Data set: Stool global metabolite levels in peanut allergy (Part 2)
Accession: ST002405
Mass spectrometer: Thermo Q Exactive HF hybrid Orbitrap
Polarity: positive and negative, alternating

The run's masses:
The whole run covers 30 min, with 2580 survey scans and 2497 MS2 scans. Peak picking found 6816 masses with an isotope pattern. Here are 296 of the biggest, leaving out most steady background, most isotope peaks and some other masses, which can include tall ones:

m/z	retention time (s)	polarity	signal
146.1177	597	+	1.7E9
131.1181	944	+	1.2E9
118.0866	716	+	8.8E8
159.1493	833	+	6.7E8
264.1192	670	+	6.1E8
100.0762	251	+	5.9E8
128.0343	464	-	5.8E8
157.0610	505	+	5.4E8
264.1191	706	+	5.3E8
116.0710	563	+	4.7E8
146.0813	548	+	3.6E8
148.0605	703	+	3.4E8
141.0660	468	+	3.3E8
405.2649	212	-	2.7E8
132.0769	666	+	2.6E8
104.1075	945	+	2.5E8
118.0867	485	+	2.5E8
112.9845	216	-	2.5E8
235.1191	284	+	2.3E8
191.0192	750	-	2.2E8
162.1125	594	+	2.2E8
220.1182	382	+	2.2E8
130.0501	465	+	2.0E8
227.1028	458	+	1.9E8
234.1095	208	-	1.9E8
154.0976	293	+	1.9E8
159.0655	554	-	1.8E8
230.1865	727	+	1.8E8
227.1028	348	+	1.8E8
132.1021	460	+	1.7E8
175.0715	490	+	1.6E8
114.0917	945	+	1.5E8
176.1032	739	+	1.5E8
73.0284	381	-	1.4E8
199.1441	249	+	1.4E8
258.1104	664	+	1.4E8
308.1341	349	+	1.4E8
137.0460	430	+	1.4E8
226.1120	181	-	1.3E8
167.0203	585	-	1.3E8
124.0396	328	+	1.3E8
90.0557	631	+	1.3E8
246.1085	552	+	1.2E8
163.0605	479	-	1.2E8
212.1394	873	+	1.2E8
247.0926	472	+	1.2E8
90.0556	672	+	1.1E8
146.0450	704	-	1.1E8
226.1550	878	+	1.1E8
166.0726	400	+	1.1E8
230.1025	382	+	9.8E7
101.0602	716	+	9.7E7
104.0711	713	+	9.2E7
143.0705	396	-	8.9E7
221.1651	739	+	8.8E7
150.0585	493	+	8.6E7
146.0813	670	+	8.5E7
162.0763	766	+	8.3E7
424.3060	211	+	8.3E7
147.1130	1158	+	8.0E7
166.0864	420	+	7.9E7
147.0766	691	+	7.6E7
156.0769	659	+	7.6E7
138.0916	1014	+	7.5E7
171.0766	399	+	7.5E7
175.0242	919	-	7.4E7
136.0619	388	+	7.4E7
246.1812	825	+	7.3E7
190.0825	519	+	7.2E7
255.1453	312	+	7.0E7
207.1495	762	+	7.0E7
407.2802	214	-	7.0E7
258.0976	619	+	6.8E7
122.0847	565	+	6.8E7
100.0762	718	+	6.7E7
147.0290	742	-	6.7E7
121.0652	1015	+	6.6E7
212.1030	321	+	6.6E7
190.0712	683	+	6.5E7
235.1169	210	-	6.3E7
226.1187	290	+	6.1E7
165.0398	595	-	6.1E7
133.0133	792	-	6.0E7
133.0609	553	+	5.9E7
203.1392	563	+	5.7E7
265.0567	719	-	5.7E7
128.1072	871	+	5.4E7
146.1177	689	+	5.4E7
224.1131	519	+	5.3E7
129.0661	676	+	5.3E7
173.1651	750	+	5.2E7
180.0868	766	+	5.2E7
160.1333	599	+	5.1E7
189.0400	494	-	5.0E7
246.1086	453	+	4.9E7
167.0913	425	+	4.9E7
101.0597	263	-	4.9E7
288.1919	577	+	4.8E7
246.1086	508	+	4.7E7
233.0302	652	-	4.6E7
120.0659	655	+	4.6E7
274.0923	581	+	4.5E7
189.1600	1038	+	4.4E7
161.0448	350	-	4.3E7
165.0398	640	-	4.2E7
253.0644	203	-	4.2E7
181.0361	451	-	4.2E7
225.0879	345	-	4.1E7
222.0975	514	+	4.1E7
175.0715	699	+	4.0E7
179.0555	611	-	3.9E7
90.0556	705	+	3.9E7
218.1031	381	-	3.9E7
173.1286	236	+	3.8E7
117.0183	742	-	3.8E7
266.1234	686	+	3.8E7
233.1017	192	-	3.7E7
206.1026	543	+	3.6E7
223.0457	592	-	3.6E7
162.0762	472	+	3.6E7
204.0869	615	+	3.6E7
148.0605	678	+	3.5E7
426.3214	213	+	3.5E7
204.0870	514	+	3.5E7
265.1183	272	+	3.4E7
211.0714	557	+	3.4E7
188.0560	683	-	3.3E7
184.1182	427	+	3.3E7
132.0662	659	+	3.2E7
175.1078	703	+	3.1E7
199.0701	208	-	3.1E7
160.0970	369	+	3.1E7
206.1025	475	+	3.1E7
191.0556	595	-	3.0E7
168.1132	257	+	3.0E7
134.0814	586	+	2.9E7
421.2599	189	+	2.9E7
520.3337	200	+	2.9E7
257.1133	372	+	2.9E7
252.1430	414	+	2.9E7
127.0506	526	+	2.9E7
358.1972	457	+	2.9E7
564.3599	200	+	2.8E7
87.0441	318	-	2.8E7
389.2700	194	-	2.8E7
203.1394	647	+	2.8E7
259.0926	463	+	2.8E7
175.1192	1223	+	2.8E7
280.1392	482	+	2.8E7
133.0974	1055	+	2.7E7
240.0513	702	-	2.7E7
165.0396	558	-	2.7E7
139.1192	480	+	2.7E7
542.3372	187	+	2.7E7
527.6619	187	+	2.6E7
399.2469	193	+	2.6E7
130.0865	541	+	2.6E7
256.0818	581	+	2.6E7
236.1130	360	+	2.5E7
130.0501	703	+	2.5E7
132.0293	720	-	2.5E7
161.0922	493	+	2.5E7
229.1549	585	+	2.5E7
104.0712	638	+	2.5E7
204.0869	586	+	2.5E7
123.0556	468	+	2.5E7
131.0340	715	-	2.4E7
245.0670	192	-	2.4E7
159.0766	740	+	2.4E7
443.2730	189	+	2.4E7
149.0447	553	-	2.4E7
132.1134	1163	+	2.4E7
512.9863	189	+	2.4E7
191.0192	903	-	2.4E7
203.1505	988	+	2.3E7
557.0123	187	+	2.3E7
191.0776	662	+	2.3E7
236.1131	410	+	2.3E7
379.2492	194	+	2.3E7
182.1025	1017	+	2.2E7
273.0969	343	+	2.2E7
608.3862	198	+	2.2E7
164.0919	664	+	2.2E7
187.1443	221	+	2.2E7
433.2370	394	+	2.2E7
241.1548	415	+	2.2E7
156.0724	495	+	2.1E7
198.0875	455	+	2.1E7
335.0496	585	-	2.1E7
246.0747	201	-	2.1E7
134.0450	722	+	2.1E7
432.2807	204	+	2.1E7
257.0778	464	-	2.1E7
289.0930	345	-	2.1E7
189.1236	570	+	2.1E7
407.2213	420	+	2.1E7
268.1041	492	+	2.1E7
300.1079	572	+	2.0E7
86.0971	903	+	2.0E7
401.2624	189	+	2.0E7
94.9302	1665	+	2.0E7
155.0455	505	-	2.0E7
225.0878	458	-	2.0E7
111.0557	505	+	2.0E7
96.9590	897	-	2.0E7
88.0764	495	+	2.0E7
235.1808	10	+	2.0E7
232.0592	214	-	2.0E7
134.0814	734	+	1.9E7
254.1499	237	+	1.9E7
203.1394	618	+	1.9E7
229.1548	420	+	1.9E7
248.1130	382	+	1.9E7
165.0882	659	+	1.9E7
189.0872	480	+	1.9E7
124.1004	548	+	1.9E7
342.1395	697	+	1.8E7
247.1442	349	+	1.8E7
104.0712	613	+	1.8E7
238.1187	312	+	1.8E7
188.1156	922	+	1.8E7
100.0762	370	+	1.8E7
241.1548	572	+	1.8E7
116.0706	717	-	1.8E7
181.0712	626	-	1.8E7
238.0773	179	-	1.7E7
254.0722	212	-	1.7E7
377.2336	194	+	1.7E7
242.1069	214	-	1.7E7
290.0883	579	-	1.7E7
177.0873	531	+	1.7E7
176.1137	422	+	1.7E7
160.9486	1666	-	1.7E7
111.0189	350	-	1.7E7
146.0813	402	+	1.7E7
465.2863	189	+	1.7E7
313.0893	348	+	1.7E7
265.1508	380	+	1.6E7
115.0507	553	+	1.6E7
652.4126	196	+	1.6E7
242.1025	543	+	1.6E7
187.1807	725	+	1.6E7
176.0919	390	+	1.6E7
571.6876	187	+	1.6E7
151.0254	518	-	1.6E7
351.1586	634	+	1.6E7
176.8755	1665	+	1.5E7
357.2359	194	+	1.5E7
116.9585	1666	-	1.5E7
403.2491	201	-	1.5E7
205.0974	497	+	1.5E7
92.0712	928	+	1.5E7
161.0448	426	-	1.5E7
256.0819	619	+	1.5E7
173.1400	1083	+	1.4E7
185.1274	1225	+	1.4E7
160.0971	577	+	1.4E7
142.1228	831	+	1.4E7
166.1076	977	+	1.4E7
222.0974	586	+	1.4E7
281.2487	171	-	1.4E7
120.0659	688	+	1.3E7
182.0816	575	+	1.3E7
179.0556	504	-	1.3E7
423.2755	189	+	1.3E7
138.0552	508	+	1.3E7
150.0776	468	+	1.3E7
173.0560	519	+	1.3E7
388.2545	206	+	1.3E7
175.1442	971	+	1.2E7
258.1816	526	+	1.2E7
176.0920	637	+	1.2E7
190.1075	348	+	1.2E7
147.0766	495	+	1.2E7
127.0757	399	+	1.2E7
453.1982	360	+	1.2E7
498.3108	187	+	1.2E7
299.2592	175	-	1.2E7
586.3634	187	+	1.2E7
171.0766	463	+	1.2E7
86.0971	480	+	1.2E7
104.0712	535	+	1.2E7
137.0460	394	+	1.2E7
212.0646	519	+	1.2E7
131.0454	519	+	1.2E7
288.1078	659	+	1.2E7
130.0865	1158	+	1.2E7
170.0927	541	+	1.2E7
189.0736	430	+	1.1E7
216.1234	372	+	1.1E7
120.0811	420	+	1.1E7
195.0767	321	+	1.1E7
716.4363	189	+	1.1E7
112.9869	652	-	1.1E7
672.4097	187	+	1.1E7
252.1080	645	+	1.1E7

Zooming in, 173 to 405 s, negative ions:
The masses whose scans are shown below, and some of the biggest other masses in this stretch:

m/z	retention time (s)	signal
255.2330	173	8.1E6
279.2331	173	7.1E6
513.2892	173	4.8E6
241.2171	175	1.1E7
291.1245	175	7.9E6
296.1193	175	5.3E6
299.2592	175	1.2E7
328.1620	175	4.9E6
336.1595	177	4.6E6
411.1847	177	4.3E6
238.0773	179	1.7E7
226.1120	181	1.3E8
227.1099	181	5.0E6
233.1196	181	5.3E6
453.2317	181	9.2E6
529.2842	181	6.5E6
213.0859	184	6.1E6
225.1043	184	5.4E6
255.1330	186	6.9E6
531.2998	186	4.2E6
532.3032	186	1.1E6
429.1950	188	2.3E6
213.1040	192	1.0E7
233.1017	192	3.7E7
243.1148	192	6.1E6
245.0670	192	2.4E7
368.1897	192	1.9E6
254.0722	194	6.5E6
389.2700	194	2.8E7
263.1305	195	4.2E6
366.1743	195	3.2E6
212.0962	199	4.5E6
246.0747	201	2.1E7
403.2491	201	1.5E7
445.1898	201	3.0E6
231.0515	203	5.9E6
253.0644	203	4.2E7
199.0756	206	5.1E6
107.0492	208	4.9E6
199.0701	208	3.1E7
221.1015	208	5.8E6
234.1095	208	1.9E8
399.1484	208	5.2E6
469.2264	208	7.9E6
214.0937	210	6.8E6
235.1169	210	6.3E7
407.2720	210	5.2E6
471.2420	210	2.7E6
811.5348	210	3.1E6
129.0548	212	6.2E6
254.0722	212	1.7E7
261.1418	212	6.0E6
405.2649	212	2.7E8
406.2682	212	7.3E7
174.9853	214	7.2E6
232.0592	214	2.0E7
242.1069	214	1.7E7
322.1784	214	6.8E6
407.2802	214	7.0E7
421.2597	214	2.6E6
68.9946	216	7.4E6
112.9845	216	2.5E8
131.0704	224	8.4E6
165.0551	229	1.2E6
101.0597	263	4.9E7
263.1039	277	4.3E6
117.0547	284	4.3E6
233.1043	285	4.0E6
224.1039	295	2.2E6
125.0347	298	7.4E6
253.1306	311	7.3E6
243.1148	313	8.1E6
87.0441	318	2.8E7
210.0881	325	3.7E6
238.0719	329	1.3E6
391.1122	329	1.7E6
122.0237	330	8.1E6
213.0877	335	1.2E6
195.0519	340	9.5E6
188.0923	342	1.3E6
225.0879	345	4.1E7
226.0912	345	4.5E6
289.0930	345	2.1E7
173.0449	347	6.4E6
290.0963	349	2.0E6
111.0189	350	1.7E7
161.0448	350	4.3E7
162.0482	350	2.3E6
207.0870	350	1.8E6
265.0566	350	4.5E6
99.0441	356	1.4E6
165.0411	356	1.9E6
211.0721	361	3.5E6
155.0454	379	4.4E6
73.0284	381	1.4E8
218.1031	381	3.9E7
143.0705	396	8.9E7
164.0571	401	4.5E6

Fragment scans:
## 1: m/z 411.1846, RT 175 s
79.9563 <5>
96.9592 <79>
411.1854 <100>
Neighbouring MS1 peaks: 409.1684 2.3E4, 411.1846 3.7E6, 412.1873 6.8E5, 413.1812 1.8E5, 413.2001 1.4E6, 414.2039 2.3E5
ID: Ion formula probably C21H31O6S-. This ion alone may not settle the call.

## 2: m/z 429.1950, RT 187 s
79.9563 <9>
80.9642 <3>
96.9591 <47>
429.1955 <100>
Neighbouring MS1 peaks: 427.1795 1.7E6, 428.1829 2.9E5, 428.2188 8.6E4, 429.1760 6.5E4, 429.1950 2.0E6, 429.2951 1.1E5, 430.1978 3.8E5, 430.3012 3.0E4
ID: Likely formula C21H34O7S ([M-H]-, ion C21H33O7S-).

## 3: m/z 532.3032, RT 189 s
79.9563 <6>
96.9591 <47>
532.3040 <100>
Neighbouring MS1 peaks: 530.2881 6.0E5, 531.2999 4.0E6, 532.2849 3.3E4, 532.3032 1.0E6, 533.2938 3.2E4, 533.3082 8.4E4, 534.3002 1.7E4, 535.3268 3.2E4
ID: Ion formula probably C27H47O8S-. What was isolated is the M+1 isotope of that ion.

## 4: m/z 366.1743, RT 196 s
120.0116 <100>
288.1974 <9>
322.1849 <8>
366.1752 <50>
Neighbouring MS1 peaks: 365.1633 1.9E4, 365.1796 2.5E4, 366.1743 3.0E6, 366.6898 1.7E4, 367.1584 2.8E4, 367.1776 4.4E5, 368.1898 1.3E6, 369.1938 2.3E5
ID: Formula candidates: C19H28NO4S- 0.89. If right, neutral C19H29NO4S, [M-H]-.

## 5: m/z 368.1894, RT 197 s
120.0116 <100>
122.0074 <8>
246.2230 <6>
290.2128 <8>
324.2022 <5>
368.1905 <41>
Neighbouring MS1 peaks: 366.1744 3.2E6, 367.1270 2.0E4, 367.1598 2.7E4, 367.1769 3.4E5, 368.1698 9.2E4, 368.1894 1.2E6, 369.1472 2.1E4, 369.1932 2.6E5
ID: Likely formula C19H31NO4S ([M-H]-, ion C19H30NO4S-).
Ranked candidates for C19H31NO4S [M-H]-:
  CC(=CCCC(C)=CCNC(CS)C(=O)O)CCC=C(C)CC(=O)O, p=18%
  none of these, p=82%

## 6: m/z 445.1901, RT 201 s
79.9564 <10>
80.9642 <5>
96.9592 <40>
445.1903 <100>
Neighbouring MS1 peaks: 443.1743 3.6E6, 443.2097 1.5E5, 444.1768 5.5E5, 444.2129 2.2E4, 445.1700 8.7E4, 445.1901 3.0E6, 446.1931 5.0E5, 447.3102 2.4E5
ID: Formula candidates: C23H30FN4S2- 0.11.

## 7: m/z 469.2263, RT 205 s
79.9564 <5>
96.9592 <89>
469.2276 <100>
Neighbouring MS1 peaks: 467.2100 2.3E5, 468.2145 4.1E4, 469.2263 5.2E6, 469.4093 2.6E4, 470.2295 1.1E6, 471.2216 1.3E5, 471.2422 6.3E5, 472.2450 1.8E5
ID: Likely formula C24H38O7S ([M-H]-, ion C24H37O7S-).

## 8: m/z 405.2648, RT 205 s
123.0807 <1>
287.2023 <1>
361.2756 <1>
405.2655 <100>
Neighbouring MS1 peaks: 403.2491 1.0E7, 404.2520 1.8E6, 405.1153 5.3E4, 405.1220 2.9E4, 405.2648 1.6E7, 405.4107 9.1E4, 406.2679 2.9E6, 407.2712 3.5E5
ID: Neutral losses: CO2 to 361.2756. [M-H]- of C24H38O5; a weak lead is 7-Ketodeoxycholic acid, CC(CCC(=O)O)C1CCC2C3C(=O)CC4CC(O)CCC4(C)C3CC(O)C12C or something close to it.
Ranked candidates for C24H38O5 [M-H]-:
  7-Ketodeoxycholic acid, CC(CCC(=O)O)C1CCC2C3C(=O)CC4CC(O)CCC4(C)C3CC(O)C12C, p=40%
  3alpha,12beta-Dihydroxy-11-oxo-5beta-cholan-24-oic Acid, CC(CCC(=O)O)C1CCC2C3CCC4CC(O)CCC4(C)C3C(=O)C(O)C12C, p=19%
  CC(CCC(=O)O)C1CCC2C3CCC4CC(O)CC(=O)C4(C)C3CC(O)C12C, p=5%
  none of these, p=36%

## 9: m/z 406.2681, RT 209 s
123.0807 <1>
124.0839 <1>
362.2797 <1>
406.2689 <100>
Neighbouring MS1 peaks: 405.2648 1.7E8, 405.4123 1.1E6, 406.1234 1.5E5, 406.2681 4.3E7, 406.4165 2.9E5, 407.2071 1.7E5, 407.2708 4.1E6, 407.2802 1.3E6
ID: Neutral losses: CO2 to 362.2797. Tentatively 3-Dehydrocholic acid, CC(CCC(=O)O)C1CCC2C3C(O)CC4CC(=O)CCC4(C)C3CC(O)C12C (C24H38O5, [M-H]-). Likely class: Steroids and steroid derivatives. What was isolated is the M+1 isotope of that ion.

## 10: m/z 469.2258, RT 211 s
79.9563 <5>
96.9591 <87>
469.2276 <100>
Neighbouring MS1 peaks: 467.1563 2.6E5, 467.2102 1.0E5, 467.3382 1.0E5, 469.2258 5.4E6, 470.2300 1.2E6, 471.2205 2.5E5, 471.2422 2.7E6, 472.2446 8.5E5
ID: Likely formula C24H38O7S ([M-H]-, ion C24H37O7S-).

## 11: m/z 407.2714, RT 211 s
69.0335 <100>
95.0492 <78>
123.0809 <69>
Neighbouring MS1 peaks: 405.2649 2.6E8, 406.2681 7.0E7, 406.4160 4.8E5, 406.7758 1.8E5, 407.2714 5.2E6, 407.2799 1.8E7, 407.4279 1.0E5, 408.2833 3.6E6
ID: Ion formula probably C24H37O5-. What was isolated is the M+2 isotope of that ion. The spectrum may be mixed.

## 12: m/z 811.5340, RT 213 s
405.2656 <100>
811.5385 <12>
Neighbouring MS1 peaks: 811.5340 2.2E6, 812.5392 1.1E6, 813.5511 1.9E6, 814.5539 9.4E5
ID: Elutes with scan 8, and the two masses fit one molecule, C24H38O5, as [M-H]- there and [2M-H]- here. Without that clue: [2M-H]- of C24H38O5; a weak lead is 3-alpha-7-beta-12-keto, CC(CCC(=O)O)C1CCC2C3C(O)CC4CC(O)CCC4(C)C3CC(=O)C12C or something close to it. Likely class: Steroids and steroid derivatives. This ion alone may not settle the call.

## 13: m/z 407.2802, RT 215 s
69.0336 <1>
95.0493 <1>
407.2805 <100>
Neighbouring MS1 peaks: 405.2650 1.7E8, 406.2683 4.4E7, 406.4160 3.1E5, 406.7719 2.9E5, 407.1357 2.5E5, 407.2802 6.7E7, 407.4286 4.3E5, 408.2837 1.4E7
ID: [M-H]- of C24H40O5; probably cholic acid, CC(CCC(=O)O)C1CCC2C3C(O)CC4CC(O)CCC4(C)C3CC(O)C12C or a near isomer.
Ranked candidates for C24H40O5 [M-H]-:
  cholic acid, CC(CCC(=O)O)C1CCC2C3C(O)CC4CC(O)CCC4(C)C3CC(O)C12C, p=26%
  Negombatoperoxide a, CC(=CCCC1(C)CCC(C(C)C(=O)O)OO1)CCC12OC1(C)CCCC2(C)C, p=11%
  avicholic acid, CC(CCC(=O)O)C1C(O)CC2C3C(O)CC4CC(O)CCC4(C)C3CCC21C, p=5%
  6a,12a-Dihydroxylithocholic acid, CC(CCC(=O)O)C1CCC2C3CC(O)C4CC(O)CCC4(C)C3CC(O)C12C, p=4%
  CC(CCC(=O)O)C1CCC2C3C(O)CC4CC(O)CCC4(C)C3C(O)CC12C, p=4%
  none of these, p=50%

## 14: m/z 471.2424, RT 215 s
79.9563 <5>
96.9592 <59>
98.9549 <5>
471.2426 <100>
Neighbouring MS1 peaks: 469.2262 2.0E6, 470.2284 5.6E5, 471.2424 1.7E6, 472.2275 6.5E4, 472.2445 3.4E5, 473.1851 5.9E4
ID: Likely formula C24H40O7S ([M-H]-, ion C24H39O7S-). Likely class: Steroids and steroid derivatives.
Ranked candidates for C24H40O7S [M-H]-:
  3-Ketopetromyzonol sulfate, CC(CCCOS(=O)(=O)O)C1CCC2C3C(O)CC4CC(=O)CCC4(C)C3CC(O)C12C, p=14%
  deoxycholic acid 12-sulfate, CC(CCC(=O)O)C1CCC2C3CCC4CC(O)CCC4(C)C3CC(OS(=O)(=O)O)C12C, p=4%
  Chenodeoxycholic acid sulfate, CC(CCC(=O)O)C1CCC2C3C(OS(=O)(=O)O)CC4CC(O)CCC4(C)C3CCC12C, p=4%
  Ursodeoxycholic acid 3-sulfate, CC(CCC(=O)O)C1CCC2C3C(O)CC4CC(OS(=O)(=O)O)CCC4(C)C3CCC12C, p=4%
  deoxycholic acid sulfate, CC(CCC(=O)OS(=O)(=O)O)C1CCC2C3C(O)CC4CCCCC4(C)C3CC(O)C12C, p=4%
  none of these, p=70%

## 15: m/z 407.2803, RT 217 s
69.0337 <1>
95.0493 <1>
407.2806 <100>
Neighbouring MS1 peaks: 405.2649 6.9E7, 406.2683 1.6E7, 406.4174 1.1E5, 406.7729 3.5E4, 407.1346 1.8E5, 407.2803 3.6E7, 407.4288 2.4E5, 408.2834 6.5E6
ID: [M-H]- of C24H40O5; probably cholic acid, CC(CCC(=O)O)C1CCC2C3C(O)CC4CC(O)CCC4(C)C3CC(O)C12C or a near isomer.
Ranked candidates for C24H40O5 [M-H]-:
  cholic acid, CC(CCC(=O)O)C1CCC2C3C(O)CC4CC(O)CCC4(C)C3CC(O)C12C, p=26%
  Negombatoperoxide a, CC(=CCCC1(C)CCC(C(C)C(=O)O)OO1)CCC12OC1(C)CCCC2(C)C, p=11%
  avicholic acid, CC(CCC(=O)O)C1C(O)CC2C3C(O)CC4CC(O)CCC4(C)C3CCC21C, p=5%
  6a,12a-Dihydroxylithocholic acid, CC(CCC(=O)O)C1CCC2C3CC(O)C4CC(O)CCC4(C)C3CC(O)C12C, p=4%
  CC(CCC(=O)O)C1CCC2C3C(O)CC4CC(O)CCC4(C)C3C(O)CC12C, p=4%
  none of these, p=50%

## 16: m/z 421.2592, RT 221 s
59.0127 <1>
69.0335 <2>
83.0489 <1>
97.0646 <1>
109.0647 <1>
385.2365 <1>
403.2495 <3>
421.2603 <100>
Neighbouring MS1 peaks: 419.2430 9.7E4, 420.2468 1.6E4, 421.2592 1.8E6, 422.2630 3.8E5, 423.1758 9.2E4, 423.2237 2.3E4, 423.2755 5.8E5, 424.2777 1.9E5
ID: Neutral losses: H2O to 403.2495, 2 H2O to 385.2365. Ion formula probably C24H37O6-.

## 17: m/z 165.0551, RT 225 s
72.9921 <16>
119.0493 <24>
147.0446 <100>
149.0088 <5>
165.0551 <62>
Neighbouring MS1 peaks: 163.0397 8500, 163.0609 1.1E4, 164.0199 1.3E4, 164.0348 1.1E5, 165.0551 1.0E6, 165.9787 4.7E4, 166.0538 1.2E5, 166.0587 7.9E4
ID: Neutral losses: H2O to 147.0446, CH2O2 to 119.0493. Ion formula probably C9H9O3-. The call may need more than this one scan.

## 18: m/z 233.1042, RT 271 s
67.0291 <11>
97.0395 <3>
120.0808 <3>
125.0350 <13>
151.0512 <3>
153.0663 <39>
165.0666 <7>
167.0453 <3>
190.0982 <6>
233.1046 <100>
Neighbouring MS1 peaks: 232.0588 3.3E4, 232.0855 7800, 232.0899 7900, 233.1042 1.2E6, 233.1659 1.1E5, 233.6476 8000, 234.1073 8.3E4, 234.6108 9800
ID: Tentative: Cyclo(his-pro) (C11H14N4O2, [M-H]-), O=C1NC(Cc2cnc[nH]2)C(=O)N2CCCC12, or a close isomer. (Organic acids and derivatives > Carboxylic acids and derivatives)

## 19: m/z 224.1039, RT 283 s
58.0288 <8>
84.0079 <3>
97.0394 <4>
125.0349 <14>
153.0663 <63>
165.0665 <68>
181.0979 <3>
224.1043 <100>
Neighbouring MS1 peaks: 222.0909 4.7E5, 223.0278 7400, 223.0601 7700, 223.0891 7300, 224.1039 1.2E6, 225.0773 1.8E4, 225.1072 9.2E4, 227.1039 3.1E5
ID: Likely formula C10H15N3O3 ([M-H]-, ion C10H14N3O3-). Likely class: Carboxylic acids and derivatives.
Ranked candidates for C10H15N3O3 [M-H]-:
  NC(=O)CCC1NC(=O)C2CCCN2C1=O (in silico), p=17%
  none of these, p=83%

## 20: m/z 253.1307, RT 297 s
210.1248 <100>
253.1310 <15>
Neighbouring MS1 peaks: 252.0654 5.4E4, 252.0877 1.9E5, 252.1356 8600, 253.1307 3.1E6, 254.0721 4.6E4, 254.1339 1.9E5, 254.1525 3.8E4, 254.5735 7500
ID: Likely formula C11H18N4O3 ([M-H]-, ion C11H17N4O3-). Likely class: Carboxylic acids and derivatives.
Ranked candidates for C11H18N4O3 [M-H]-:
  NC(=O)NCCCC1NC(=O)C2CCCN2C1=O (in silico), p=15%
  NC(=O)CN1CCC(NC(=O)C2CCCN2)C1=O, p=10%
  none of these, p=75%

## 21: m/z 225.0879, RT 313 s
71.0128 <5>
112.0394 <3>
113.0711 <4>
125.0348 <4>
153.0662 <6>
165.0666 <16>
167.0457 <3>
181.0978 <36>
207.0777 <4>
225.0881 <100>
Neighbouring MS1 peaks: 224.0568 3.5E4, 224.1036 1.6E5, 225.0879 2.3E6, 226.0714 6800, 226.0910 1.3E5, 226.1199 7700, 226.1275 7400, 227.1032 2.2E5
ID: Composition C10H13N2O4-; not identified further. Likely class: Carboxylic acids and derivatives.

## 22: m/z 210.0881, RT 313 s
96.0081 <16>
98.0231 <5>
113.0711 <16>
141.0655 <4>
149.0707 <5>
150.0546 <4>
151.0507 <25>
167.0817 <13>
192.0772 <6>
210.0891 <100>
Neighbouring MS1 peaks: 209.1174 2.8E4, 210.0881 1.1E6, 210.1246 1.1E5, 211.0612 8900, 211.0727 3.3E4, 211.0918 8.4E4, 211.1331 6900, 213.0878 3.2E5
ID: Neutral losses: H2O to 192.0772, HNCO to 167.0817.

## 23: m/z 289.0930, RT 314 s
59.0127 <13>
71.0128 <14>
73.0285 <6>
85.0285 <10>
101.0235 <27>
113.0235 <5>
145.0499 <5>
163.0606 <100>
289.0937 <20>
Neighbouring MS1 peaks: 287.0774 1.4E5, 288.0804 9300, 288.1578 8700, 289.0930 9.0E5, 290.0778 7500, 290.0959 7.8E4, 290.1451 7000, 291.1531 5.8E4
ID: Likely formula C12H18O8 ([M-H]-, ion C12H17O8-).

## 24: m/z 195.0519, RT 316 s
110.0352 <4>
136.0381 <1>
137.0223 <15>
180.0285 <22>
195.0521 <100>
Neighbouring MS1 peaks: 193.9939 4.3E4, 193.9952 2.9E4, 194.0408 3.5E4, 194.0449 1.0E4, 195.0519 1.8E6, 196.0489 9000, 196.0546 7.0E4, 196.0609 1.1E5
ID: Tentatively 1,7-dimethyluric acid, Cn1c(=O)[nH]c2[nH]c(=O)n(C)c2c1=O (C7H8N4O3, [M-H]-). Likely class: Imidazopyrimidines.
Ranked candidates for C7H8N4O3 [M-H]-:
  1,7-dimethyluric acid, Cn1c(=O)[nH]c2[nH]c(=O)n(C)c2c1=O, p=57%
  6,8-dihydroxy-3,7-dimethylpurin-2-one, Cn1c(=O)[nH]c(=O)c2c1[nH]c(=O)n2C, p=7%
  1,3-dimethyluric acid, Cn1c(=O)c2[nH]c(=O)[nH]c2n(C)c1=O, p=5%
  none of these, p=31%

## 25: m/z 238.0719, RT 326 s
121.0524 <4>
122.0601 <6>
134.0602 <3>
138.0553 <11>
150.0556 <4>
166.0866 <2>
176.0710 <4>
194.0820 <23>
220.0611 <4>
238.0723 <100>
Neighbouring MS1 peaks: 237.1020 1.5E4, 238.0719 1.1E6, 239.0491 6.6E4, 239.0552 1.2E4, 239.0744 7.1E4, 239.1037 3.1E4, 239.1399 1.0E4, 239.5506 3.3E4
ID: Composition C11H12NO5-; not identified further.

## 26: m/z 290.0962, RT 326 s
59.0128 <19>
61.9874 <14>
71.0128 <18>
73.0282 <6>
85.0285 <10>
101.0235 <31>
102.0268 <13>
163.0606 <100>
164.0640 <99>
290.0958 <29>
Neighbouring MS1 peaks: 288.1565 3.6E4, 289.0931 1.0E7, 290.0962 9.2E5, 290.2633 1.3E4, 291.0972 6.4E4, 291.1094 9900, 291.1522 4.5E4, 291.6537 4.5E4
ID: Composition C12H17O8-; not identified further. What was isolated is the M+1 isotope of that ion.

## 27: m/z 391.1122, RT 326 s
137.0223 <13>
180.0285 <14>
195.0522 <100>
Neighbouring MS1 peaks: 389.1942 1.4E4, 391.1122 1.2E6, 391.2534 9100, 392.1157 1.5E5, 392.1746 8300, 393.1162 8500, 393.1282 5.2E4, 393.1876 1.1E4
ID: Ion formula probably C16H18F3N2O6-. This ion alone may not settle the call.

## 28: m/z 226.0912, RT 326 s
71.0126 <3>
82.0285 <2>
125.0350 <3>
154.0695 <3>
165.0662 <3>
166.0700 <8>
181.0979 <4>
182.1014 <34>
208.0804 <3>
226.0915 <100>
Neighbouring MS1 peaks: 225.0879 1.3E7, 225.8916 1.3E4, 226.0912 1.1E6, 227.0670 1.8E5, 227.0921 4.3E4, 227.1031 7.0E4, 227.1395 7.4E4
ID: Neutral losses: CO2 to 182.1014, C2H4O2 to 166.0700. Ion formula probably C10H13N2O4-. What was isolated is the M+1 isotope of that ion.

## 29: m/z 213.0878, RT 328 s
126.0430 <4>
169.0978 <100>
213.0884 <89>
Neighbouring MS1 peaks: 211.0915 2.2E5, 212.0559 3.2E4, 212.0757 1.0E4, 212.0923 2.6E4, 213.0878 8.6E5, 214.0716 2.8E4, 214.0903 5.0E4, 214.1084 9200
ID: Likely formula C9H14N2O4 ([M-H]-, ion C9H13N2O4-).
Ranked candidates for C9H14N2O4 [M-H]-:
  Cairomycin A, CC(C)C1NC(=O)C(CC(=O)O)NC1=O, p=36%
  3-(5-ethyl-3,6-dioxopiperazin-2-yl)propanoic acid, CCC1NC(=O)C(CCC(=O)O)NC1=O, p=4%
  CC1NC(=O)C(CCCC(=O)O)NC1=O (in silico), p=3%
  none of these, p=57%

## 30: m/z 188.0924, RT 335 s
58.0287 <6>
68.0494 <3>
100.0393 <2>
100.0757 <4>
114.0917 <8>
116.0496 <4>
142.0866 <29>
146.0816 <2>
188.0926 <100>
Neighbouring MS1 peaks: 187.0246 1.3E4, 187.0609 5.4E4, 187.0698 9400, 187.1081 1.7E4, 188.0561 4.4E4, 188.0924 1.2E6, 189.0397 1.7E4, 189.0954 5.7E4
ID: Neutral losses: CH2O2 to 142.0866, C2H2O3 to 114.0917. Fragments with one fitting formula: 146.0816 C6H12NO3-. Formula candidates: C8H14NO4- 0.95.

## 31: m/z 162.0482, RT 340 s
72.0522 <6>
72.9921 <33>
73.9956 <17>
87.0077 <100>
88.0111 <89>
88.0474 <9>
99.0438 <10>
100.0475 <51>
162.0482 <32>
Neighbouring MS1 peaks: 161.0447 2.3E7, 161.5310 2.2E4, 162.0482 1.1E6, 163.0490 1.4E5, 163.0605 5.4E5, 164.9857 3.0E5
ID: Ion formula probably C6H9O5-. What was isolated is the M+1 isotope of that ion.

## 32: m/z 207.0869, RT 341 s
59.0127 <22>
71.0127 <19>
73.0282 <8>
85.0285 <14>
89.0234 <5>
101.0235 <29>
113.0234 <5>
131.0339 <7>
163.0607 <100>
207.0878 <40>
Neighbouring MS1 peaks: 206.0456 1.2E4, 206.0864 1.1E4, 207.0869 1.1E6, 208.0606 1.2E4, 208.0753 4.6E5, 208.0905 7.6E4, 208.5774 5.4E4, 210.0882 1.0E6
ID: Ion formula probably C8H15O6-. The call may need more than this one scan.

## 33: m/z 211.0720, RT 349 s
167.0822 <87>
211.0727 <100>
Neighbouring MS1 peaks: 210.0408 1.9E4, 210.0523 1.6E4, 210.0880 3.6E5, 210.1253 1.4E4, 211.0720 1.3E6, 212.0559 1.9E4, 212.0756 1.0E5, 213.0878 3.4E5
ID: Likely formula C9H12N2O4 ([M-H]-, ion C9H11N2O4-).

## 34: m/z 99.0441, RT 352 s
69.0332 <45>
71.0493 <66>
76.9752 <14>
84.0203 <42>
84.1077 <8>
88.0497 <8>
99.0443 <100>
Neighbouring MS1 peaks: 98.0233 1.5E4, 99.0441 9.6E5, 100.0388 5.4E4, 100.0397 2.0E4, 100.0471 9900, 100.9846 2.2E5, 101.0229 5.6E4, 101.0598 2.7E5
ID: Neutral losses: CO to 71.0493, CH2O to 69.0332.

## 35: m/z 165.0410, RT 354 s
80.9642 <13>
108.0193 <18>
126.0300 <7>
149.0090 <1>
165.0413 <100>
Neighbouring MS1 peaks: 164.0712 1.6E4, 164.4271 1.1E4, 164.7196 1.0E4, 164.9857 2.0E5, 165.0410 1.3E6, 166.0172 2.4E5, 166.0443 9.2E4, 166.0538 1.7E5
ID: Ion formula probably C6H5N4O2-. A better scan would help confirm this.

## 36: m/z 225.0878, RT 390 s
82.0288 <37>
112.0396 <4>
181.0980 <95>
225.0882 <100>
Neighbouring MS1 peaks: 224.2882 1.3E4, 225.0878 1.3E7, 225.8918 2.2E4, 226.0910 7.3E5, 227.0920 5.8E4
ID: PyroGlu-Pro, O=C1CCC(C(=O)N2CCCC2C(=O)O)N1 or a close isomer (C10H14N2O4, [M-H]-). Likely class: Carboxylic acids and derivatives.
Ranked candidates for C10H14N2O4 [M-H]-:
  PyroGlu-Pro, O=C1CCC(C(=O)N2CCCC2C(=O)O)N1, p=43%
  CC1NC(C(=O)N2CCCC2C(=O)O)=CO1, p=5%
  none of these, p=52%

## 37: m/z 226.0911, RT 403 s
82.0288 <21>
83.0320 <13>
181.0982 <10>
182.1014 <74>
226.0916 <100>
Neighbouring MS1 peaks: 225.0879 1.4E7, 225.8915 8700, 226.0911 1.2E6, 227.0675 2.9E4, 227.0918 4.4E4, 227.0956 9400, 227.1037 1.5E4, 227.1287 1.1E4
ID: Neutral losses: CO2 to 182.1014. Formula candidates: C11H16NO2S- 0.31.

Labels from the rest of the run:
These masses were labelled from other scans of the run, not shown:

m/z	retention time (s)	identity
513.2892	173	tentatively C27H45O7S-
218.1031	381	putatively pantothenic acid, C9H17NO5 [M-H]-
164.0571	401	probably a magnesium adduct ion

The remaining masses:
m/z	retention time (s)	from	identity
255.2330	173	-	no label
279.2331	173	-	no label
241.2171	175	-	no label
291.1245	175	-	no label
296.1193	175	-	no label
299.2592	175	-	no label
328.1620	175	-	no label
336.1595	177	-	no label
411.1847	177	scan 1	tentatively C21H31O6S-
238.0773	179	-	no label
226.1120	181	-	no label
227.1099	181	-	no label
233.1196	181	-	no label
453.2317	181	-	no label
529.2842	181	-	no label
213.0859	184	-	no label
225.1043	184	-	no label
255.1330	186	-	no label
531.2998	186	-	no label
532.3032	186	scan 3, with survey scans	probably an isotope peak of 531.2998
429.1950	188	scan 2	probably C21H34O7S [M-H]-
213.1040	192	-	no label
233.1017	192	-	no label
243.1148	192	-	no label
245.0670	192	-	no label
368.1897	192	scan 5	probably C19H31NO4S [M-H]-
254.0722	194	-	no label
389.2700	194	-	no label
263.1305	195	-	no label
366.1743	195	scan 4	no label
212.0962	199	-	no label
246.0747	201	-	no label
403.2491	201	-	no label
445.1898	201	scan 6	no label
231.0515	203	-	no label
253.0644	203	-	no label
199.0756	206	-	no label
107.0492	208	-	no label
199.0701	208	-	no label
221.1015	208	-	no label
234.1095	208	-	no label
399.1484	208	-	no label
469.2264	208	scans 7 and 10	probably C24H38O7S [M-H]-
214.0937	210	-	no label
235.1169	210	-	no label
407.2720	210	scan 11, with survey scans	probably an isotope peak of 405.2649
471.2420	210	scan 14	probably C24H40O7S [M-H]-
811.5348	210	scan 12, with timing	tentatively 3-alpha-7-beta-12-keto or an isomer, C24H38O5 [2M-H]-, though it may just be [2M-H]- of the molecule that gives 405.2649 (tentatively 7-Ketodeoxycholic acid or an isomer)
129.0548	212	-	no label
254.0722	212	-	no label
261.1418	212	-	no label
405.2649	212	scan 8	tentatively 7-Ketodeoxycholic acid or an isomer, C24H38O5 [M-H]-
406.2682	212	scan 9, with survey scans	probably an isotope peak of 405.2649
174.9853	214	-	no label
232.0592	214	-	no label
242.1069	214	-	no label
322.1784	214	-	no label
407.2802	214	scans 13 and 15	likely cholic acid or an isomer, C24H40O5 [M-H]-
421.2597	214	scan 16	tentatively C24H37O6-
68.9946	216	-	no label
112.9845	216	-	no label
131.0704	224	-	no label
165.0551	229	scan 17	tentatively C9H9O3-
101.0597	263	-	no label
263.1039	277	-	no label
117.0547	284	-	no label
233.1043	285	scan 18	tentatively Cyclo(his-pro) or an isomer, C11H14N4O2 [M-H]-
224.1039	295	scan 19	probably C10H15N3O3 [M-H]-
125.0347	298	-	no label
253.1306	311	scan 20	probably C11H18N4O3 [M-H]-
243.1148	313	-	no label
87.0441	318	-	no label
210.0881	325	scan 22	no label
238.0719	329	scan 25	C11H12NO5-
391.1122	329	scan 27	tentatively C16H18F3N2O6-
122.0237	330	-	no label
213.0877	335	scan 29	probably C9H14N2O4 [M-H]-
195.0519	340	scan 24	tentatively 1,7-dimethyluric acid, C7H8N4O3 [M-H]-
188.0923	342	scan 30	no label
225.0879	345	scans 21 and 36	PyroGlu-Pro or an isomer, C10H14N2O4 [M-H]-
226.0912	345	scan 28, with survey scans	probably an isotope peak of 225.0879
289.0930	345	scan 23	probably C12H18O8 [M-H]-
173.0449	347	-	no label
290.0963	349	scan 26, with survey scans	probably an isotope peak of 289.0930
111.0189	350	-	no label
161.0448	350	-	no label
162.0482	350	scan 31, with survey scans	probably an isotope peak of 161.0448
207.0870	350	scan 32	tentatively C8H15O6-
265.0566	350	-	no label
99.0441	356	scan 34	no label
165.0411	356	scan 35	tentatively C6H5N4O2-
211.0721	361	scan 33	probably C9H12N2O4 [M-H]-
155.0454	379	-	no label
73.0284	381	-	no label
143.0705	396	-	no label